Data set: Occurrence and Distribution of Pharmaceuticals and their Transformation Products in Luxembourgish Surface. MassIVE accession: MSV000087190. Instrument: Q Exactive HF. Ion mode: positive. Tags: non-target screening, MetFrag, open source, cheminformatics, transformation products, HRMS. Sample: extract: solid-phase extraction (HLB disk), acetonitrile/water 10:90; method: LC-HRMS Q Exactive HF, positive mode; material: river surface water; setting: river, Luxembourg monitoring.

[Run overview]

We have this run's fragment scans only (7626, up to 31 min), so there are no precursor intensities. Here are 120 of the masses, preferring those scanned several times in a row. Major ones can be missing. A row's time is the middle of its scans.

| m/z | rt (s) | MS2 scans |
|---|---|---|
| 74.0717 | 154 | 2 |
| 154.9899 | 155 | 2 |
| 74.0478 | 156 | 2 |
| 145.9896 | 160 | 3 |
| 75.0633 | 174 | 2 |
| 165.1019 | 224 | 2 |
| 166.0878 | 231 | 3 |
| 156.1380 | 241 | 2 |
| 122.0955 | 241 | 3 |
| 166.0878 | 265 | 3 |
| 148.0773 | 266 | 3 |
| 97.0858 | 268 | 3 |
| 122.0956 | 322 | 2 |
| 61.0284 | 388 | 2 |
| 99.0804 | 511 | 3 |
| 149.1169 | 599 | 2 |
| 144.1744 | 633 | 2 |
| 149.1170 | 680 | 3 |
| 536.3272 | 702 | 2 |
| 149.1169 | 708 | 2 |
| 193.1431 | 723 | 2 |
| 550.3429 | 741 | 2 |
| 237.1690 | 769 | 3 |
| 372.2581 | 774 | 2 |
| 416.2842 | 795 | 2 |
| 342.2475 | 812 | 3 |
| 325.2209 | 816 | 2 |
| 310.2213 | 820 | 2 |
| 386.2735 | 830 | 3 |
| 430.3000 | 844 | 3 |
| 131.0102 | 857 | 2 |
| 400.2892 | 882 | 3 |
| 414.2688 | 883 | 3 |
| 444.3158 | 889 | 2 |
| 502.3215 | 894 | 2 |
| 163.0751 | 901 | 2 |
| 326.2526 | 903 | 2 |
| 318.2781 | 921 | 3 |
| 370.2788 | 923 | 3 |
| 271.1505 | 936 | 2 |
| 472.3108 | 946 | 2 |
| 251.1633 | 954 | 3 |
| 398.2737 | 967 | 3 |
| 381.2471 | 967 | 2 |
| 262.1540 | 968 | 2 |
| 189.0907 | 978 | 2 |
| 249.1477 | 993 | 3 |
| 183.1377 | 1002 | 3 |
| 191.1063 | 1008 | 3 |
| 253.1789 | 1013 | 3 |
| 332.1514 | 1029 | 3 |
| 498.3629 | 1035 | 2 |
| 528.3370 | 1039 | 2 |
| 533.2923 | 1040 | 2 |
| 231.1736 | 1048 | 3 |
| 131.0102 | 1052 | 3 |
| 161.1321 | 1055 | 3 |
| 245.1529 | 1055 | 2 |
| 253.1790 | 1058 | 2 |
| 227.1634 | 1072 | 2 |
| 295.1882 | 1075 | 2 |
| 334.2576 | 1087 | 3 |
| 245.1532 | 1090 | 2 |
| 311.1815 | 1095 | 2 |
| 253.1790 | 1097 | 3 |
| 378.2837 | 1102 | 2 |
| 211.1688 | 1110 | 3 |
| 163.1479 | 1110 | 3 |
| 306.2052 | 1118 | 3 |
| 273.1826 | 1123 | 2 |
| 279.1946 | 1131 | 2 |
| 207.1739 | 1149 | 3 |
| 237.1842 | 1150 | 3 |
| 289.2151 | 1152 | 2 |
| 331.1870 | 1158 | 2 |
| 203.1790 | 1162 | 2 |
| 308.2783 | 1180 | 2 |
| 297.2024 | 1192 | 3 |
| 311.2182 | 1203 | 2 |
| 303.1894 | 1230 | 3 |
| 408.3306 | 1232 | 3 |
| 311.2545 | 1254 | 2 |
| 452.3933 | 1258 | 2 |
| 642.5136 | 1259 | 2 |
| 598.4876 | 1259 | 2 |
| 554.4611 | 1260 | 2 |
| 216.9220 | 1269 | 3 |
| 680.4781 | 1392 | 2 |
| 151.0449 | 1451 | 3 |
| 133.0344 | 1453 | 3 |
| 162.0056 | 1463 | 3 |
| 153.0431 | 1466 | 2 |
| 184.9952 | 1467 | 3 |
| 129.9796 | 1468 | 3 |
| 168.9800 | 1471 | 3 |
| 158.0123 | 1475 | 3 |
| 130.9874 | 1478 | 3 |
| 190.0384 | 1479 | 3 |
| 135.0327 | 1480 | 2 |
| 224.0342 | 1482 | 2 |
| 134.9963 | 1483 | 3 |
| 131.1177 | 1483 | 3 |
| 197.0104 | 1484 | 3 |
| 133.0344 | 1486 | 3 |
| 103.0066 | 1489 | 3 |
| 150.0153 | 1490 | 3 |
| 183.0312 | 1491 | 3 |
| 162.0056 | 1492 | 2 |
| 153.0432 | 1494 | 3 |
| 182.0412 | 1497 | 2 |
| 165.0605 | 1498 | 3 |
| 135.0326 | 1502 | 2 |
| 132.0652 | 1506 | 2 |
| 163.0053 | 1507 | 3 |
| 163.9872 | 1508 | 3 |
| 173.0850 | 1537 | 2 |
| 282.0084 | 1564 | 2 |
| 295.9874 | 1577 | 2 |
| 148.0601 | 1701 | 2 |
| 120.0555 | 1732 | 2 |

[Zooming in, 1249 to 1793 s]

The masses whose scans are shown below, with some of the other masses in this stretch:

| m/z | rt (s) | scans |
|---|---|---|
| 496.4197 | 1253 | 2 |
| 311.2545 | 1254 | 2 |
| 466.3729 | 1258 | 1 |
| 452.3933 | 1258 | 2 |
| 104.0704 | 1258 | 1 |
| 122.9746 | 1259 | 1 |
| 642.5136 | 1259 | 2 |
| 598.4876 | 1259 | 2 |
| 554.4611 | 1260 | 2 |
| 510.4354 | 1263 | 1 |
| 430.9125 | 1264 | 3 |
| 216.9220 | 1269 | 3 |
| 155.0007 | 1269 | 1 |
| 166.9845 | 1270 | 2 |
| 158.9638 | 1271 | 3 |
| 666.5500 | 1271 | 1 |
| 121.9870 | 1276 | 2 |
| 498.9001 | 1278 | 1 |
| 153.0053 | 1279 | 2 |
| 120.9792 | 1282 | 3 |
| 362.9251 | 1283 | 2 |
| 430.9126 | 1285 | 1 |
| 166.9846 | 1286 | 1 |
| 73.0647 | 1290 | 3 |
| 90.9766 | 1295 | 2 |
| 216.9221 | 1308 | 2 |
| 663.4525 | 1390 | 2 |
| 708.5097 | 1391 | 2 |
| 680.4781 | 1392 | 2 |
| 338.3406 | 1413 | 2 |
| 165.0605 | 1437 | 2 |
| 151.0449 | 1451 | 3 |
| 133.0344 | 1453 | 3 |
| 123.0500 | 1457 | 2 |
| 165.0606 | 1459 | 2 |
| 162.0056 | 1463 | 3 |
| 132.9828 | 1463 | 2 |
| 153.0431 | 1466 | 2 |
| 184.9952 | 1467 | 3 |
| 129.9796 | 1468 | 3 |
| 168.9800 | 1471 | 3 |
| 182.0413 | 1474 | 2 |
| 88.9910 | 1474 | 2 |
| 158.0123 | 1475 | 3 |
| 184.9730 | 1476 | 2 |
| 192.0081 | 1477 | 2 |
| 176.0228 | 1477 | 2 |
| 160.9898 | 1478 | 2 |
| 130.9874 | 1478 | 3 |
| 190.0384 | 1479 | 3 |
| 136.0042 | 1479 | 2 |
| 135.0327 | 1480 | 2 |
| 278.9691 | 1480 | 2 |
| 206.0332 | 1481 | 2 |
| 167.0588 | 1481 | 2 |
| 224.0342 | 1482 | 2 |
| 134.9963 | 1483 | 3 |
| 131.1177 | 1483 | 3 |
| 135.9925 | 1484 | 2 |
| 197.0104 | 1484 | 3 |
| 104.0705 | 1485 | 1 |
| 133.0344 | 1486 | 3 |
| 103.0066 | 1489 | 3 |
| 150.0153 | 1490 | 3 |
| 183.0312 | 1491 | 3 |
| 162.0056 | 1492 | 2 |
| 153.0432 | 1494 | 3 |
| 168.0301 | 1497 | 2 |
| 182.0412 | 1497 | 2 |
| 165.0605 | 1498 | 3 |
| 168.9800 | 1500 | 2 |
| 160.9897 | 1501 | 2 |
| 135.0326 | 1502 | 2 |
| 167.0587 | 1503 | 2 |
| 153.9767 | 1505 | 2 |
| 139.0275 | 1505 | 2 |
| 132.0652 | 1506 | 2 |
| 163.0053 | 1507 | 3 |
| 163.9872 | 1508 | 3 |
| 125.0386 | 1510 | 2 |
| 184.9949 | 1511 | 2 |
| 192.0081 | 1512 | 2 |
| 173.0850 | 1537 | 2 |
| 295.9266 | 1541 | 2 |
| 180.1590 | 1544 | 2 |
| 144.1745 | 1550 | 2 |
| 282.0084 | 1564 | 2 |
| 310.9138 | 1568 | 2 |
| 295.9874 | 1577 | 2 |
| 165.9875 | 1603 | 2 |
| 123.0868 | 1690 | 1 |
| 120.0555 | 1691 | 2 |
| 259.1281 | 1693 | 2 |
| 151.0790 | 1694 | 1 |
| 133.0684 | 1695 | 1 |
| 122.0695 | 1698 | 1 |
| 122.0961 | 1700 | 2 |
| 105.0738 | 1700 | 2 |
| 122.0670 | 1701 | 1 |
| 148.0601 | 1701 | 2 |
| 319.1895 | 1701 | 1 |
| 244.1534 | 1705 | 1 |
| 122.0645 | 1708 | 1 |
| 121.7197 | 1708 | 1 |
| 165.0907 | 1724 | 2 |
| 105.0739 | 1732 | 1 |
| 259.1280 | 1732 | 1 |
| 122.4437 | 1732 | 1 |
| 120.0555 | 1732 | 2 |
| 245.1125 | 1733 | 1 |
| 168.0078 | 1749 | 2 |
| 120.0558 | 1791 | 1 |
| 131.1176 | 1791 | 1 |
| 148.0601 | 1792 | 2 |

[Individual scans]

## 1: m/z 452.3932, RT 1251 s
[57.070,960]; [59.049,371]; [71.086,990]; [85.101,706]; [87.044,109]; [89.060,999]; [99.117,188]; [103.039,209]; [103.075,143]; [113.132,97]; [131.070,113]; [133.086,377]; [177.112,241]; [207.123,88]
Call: Tentatively CCCCCCCCCCCCCCOCCOCCOCCOCCOCCO or a related isomer (C24H50O6, [M+NH4]+). Likely class: Organooxygen compounds. A better scan would help confirm this.

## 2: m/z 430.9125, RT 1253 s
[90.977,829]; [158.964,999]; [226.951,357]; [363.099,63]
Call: Reads as salt cluster ion.

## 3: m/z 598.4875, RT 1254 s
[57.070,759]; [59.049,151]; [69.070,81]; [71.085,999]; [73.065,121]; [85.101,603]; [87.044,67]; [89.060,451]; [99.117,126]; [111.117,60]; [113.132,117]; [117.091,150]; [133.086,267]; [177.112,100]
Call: Tentatively CCCCCCCCCCCCCCCOCCOCCOCCOCCOCCOCCOCCOCCO or a related isomer (C31H64O9, [M+NH4]+).

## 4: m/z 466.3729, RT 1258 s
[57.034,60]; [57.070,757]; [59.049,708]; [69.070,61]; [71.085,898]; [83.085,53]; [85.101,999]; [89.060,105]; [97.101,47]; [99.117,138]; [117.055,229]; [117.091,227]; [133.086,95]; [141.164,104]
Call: Likely formula C24H48O7 ([M+NH4]+, ion C24H52NO7+).

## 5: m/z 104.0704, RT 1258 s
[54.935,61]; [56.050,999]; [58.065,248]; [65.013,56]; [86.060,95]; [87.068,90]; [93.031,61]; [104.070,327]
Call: Neutral losses: CH2O2 to 58.065. Likely formula C4H9NO2 ([M+H]+, ion C4H10NO2+).

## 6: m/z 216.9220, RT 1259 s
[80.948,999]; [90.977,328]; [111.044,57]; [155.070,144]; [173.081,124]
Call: Likely salt cluster ion: C2H2O4ClNa4+.

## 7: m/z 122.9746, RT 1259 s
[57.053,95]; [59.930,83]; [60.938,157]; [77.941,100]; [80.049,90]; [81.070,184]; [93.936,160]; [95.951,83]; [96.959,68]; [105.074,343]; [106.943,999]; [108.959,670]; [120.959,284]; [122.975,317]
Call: Reads as inorganic or metal-containing ion.

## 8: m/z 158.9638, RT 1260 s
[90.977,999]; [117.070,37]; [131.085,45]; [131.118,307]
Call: Reads as salt cluster ion. A better scan would help confirm this.

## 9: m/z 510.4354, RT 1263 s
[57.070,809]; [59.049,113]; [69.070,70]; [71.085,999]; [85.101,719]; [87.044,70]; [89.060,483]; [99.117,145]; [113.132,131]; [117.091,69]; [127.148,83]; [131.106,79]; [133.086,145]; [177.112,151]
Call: Tentatively CCCCCCCCCCCCCCCOCCOCCOCCOCCOCCOCCO or a related isomer (C27H56O7, [M+NH4]+). Likely class: Organooxygen compounds.
Chance of each structure for C27H56O7 [M+NH4]+: 36% CCCCCCCCCCCCCCCOCCOCCOCCOCCOCCOCCO | 5% CCCCCCCCCCCCOCCOCCOCCOCCOCCOCCOC(C)C | 59% something else

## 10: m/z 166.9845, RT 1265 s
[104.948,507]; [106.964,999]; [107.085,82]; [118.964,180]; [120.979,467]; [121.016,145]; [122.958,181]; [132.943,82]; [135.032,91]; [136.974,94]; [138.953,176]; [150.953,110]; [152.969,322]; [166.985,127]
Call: Reads as inorganic or metal-containing ion.

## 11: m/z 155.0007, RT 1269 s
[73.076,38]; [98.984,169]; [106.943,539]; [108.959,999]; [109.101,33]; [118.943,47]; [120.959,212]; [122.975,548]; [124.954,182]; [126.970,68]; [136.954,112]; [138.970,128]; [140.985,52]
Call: Neutral losses: CH4O to 122.975, C2H6O to 108.959.

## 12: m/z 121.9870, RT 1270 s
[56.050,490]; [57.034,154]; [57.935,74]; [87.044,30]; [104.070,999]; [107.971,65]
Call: Reads as inorganic or metal-containing ion. A better scan would help confirm this.

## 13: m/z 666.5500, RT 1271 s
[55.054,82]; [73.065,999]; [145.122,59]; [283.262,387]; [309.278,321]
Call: Tentatively CCCCCCCCCCCCCCCC(=O)OCCOCCOCCOCCOCCOCCOCCOCCCCCC or a related isomer (C36H72O9, [M+NH4]+). Likely class: Fatty Acyls.

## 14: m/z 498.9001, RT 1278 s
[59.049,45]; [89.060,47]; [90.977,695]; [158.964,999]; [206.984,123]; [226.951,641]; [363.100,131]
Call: Reads as salt cluster ion.

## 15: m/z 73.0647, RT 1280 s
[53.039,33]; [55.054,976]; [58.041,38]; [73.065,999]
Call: Neutral losses: H2O to 55.054. Likely formula C4H8O ([M+H]+, ion C4H9O+). Likely class: Organooxygen compounds.
Chance of each structure for C4H8O [M+H]+: 47% Butanone, CCC(C)=O | 11% 2-methylpropanal, CC(C)C=O | 42% something else

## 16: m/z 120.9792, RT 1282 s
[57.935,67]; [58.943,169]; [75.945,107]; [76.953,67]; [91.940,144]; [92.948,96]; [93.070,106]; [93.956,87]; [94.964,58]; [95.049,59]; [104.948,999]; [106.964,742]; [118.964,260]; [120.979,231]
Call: Reads as inorganic or metal-containing ion.

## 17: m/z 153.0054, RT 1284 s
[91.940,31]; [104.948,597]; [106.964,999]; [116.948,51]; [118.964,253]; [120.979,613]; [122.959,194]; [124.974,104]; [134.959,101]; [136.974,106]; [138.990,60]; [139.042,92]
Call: Reads as inorganic or metal-containing ion.

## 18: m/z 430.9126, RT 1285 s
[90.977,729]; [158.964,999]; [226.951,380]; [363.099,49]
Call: Reads as salt cluster ion.

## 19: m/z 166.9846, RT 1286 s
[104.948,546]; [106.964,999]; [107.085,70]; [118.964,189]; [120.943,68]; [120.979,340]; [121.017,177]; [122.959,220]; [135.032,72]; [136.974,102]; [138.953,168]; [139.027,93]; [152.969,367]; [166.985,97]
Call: Reads as inorganic or metal-containing ion.

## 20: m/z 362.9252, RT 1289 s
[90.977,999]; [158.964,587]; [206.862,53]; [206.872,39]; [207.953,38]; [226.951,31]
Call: Reads as salt cluster ion.

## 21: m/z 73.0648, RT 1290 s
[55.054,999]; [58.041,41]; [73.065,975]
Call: Neutral losses: H2O to 55.054. Likely formula C4H8O ([M+H]+, ion C4H9O+).
Chance of each structure for C4H8O [M+H]+: 47% Butanone, CCC(C)=O | 11% 2-methylpropanal, CC(C)C=O | 42% something else

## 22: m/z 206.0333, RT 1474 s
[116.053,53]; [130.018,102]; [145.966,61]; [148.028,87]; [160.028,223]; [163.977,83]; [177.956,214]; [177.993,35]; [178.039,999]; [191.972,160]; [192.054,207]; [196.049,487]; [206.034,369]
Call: Likely calcium adduct ion: CaC5H12NO5+.

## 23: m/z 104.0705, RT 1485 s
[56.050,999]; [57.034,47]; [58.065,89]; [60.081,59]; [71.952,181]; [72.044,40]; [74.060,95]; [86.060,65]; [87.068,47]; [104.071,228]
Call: Likely formula C4H9NO2 ([M+H]+, ion C4H10NO2+).

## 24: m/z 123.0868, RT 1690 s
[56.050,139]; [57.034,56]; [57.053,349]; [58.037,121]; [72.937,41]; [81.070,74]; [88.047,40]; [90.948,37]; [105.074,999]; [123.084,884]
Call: Unassigned.

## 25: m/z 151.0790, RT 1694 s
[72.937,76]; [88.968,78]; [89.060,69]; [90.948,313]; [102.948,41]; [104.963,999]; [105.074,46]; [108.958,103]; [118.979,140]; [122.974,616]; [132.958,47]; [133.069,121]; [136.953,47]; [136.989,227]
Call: Neutral losses: H2O to 133.069. Small ions: 89.060 C4H9O2+.

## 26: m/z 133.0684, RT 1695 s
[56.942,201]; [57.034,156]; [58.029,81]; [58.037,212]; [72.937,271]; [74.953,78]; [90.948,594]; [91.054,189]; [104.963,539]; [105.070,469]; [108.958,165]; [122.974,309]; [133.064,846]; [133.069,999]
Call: Neutral losses: C2H5NO2 to 58.037. Small ions: 57.034 C3H5O+.

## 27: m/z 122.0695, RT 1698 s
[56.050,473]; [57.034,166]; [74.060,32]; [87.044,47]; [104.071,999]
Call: Small ions: 57.034 C3H5O+, 56.050 C3H6N+.

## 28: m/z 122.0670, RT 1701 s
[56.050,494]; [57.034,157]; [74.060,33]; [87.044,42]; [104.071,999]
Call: Not annotated.

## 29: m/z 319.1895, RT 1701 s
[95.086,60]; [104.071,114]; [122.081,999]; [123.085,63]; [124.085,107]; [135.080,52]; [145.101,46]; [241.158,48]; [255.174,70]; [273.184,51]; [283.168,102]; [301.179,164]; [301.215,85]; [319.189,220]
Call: Neutral losses: H2O to 301.179, 2 H2O to 283.168. Tentative composition C19H27O4+. Much of the strong signal is not assigned to this ion.

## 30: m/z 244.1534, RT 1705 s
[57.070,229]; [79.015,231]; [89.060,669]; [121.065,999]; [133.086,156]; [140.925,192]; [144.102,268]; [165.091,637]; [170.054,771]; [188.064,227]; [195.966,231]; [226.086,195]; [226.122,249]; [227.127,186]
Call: Neutral losses: NH3 to 227.127. Tentative composition C12H22NO4+.

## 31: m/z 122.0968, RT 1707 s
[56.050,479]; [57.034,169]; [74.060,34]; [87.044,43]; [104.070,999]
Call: The ion is C8H12N+.

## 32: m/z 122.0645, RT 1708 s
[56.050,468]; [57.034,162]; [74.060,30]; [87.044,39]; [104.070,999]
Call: No annotation.

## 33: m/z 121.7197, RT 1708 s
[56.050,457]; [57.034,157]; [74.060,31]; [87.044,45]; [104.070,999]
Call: No confident match or formula.

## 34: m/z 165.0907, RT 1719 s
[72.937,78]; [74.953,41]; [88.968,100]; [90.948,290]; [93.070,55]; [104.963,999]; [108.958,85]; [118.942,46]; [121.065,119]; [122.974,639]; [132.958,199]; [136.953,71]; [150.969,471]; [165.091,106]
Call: Tentative composition C10H13O2+. Possibly formed in the source. Much of the strong signal is not assigned to this ion.

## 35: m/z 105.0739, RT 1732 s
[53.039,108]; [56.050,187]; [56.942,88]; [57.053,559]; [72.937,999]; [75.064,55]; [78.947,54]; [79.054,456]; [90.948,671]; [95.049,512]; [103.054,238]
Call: Tentative composition C4H10NO2+. The selected precursor is its M+1 isotope peak.

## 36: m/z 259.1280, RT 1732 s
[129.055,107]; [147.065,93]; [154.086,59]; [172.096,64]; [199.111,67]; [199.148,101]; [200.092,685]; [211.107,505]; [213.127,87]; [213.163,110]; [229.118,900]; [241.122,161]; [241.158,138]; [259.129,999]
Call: Neutral losses: CH2O to 229.118. Tentative composition C11H19N2O5+. A better scan would help confirm this.

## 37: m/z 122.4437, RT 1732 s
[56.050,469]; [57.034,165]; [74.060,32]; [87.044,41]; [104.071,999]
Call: No annotation.

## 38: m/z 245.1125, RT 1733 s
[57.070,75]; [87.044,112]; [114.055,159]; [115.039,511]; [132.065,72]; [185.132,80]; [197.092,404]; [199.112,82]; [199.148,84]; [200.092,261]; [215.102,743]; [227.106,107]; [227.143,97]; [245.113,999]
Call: Neutral losses: CH2O to 215.102, CH3NO to 200.092. Small ions: 132.065 C5H10NO3+, 115.039 C5H7O3+, 114.055 C5H8NO2+, 87.044 C4H7O2+, 57.070 C4H9+. Tentative formulas, best first: C10H17N2O5+ 0.33.

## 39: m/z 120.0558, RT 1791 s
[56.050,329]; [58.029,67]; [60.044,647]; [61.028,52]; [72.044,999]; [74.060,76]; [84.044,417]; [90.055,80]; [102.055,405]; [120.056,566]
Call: Small ions: 56.050 C3H6N+.

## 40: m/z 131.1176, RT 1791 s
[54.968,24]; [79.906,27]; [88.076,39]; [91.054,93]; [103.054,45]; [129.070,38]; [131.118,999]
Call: Tentative composition C6H15N2O+.

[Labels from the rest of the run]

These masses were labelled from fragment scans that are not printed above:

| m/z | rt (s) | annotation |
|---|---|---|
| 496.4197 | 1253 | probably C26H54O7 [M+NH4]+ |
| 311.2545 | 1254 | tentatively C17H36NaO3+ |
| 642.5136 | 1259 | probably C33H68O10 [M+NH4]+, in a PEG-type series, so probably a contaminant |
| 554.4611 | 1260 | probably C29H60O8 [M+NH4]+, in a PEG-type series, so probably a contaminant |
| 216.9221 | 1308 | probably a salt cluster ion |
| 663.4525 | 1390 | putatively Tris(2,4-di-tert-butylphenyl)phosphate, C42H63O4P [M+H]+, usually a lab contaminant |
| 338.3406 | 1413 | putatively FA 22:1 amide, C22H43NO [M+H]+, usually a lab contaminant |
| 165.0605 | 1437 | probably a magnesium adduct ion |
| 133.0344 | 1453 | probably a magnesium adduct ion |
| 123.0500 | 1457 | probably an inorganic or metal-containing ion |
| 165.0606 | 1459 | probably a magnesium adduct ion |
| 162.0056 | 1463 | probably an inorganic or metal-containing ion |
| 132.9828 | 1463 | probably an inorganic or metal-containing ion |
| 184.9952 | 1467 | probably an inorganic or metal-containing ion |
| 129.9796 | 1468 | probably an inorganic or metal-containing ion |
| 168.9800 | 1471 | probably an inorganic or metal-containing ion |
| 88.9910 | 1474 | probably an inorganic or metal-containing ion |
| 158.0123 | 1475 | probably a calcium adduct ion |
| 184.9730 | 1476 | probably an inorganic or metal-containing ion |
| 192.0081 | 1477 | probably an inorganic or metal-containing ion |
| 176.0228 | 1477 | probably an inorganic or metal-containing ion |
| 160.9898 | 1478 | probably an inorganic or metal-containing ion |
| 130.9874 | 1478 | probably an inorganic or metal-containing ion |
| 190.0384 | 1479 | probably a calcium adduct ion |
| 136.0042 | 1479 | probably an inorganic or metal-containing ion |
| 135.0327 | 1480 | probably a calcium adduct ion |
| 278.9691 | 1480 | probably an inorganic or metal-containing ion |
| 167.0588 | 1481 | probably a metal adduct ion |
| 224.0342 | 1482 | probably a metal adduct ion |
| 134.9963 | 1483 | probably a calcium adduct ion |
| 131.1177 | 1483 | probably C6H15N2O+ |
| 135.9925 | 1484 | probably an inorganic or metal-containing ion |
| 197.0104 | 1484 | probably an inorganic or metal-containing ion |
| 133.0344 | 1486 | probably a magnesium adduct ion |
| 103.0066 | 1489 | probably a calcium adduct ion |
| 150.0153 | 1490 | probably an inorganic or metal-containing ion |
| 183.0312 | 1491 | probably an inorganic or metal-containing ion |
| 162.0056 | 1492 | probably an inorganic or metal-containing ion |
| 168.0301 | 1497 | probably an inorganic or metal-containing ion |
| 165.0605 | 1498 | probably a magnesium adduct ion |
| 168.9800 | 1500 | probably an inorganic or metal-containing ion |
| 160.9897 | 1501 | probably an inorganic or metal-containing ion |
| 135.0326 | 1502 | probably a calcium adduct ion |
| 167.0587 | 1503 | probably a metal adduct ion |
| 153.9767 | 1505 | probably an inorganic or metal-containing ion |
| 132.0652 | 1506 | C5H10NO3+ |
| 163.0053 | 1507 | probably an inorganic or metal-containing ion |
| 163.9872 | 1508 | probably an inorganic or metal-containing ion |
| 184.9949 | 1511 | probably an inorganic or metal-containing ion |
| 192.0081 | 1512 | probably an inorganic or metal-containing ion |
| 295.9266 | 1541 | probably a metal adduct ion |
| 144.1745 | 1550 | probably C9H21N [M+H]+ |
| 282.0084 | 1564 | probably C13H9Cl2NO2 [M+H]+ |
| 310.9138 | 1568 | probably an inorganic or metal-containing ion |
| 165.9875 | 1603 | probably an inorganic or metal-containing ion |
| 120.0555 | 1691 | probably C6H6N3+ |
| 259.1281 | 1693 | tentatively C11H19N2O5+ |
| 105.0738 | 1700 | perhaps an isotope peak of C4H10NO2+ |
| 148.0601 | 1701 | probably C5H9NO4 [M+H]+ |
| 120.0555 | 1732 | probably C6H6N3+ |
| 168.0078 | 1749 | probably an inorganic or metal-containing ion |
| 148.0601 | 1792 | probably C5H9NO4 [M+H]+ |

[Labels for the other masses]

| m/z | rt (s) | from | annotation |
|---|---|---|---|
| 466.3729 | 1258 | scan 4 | probably C24H48O7 [M+NH4]+ |
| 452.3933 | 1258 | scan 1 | tentatively CCCCCCCCCCCCCCOCCOCCOCCOCCOCCO or an isomer, C24H50O6 [M+NH4]+, usually a lab contaminant |
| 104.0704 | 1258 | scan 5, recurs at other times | probably C4H9NO2 [M+H]+ (perhaps background, or a peak's tail) |
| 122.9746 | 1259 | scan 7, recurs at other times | probably an inorganic or metal-containing ion (perhaps background, or a peak's tail) |
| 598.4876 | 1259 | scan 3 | tentatively CCCCCCCCCCCCCCCOCCOCCOCCOCCOCCOCCOCCOCCO or an isomer, C31H64O9 [M+NH4]+, usually a lab contaminant |
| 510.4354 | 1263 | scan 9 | tentatively CCCCCCCCCCCCCCCOCCOCCOCCOCCOCCOCCO or an isomer, C27H56O7 [M+NH4]+, usually a lab contaminant |
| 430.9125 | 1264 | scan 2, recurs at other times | probably a salt cluster ion (perhaps background, or a peak's tail) |
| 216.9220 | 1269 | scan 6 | probably a salt cluster ion |
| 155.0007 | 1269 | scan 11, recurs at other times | unlabelled (perhaps background, or a peak's tail) |
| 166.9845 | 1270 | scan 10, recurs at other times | probably an inorganic or metal-containing ion (perhaps background, or a peak's tail) |
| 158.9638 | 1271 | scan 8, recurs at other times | probably a salt cluster ion (perhaps background, or a peak's tail) |
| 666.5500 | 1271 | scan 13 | tentatively CCCCCCCCCCCCCCCC(=O)OCCOCCOCCOCCOCCOCCOCCOCCCCCC or an isomer, C36H72O9 [M+NH4]+, usually a lab contaminant |
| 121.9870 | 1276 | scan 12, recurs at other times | probably an inorganic or metal-containing ion (perhaps background, or a peak's tail) |
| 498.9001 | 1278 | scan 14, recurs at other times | probably a salt cluster ion (perhaps background, or a peak's tail) |
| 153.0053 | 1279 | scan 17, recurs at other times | probably an inorganic or metal-containing ion (perhaps background, or a peak's tail) |
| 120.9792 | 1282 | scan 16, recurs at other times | probably an inorganic or metal-containing ion (perhaps background, or a peak's tail) |
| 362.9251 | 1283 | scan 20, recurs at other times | probably a salt cluster ion (perhaps background, or a peak's tail) |
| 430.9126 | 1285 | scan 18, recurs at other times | probably a salt cluster ion (perhaps background, or a peak's tail) |
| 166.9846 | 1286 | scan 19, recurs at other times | probably an inorganic or metal-containing ion (perhaps background, or a peak's tail) |
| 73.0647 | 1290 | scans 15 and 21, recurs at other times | probably C4H8O [M+H]+ (perhaps background, or a peak's tail) |
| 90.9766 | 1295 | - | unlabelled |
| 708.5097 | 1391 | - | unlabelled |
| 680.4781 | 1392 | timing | probably [M+NH4]+ of the molecule that gives 663.4525 (putatively Tris(2,4-di-tert-butylphenyl)phosphate), usually a lab contaminant |
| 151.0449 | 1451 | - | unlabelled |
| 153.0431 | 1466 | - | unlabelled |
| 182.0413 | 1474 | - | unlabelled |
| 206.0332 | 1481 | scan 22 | probably a calcium adduct ion |
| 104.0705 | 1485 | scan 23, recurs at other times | probably C4H9NO2 [M+H]+ (perhaps background, or a peak's tail) |
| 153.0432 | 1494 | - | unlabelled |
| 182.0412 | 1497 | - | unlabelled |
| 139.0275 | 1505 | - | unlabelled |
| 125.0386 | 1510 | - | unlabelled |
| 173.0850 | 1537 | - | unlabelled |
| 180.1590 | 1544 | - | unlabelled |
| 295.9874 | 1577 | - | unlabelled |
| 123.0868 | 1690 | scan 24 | unlabelled |
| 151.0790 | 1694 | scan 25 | unlabelled |
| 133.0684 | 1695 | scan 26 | unlabelled |
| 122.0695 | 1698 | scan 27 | unlabelled |
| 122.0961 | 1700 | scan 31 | probably C8H12N+ |
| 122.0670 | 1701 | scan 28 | unlabelled |
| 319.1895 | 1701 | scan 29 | tentatively C19H27O4+ (the spectrum may be mixed) |
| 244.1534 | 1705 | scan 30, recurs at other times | tentatively C12H22NO4+ (perhaps background, or a peak's tail) |
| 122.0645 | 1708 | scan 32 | unlabelled |
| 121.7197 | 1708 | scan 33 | unlabelled |
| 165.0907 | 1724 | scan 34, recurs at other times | tentatively C10H13O2+ (the spectrum may be mixed) (perhaps background, or a peak's tail) |
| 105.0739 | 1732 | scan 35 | perhaps an isotope peak of C4H10NO2+ |
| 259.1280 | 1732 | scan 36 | tentatively C11H19N2O5+ |
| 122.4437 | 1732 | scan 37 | unlabelled |
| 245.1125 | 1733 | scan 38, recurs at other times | unlabelled (perhaps background, or a peak's tail) |
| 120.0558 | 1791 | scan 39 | unlabelled |
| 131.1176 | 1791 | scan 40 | tentatively C6H15N2O+ |

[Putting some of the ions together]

- At 1390 s, 2 masses probably come from one molecule, putatively Tris(2,4-di-tert-butylphenyl)phosphate (C42H63O4P), usually a lab contaminant: 663.4525 [M+H]+ and 680.4781 [M+NH4]+.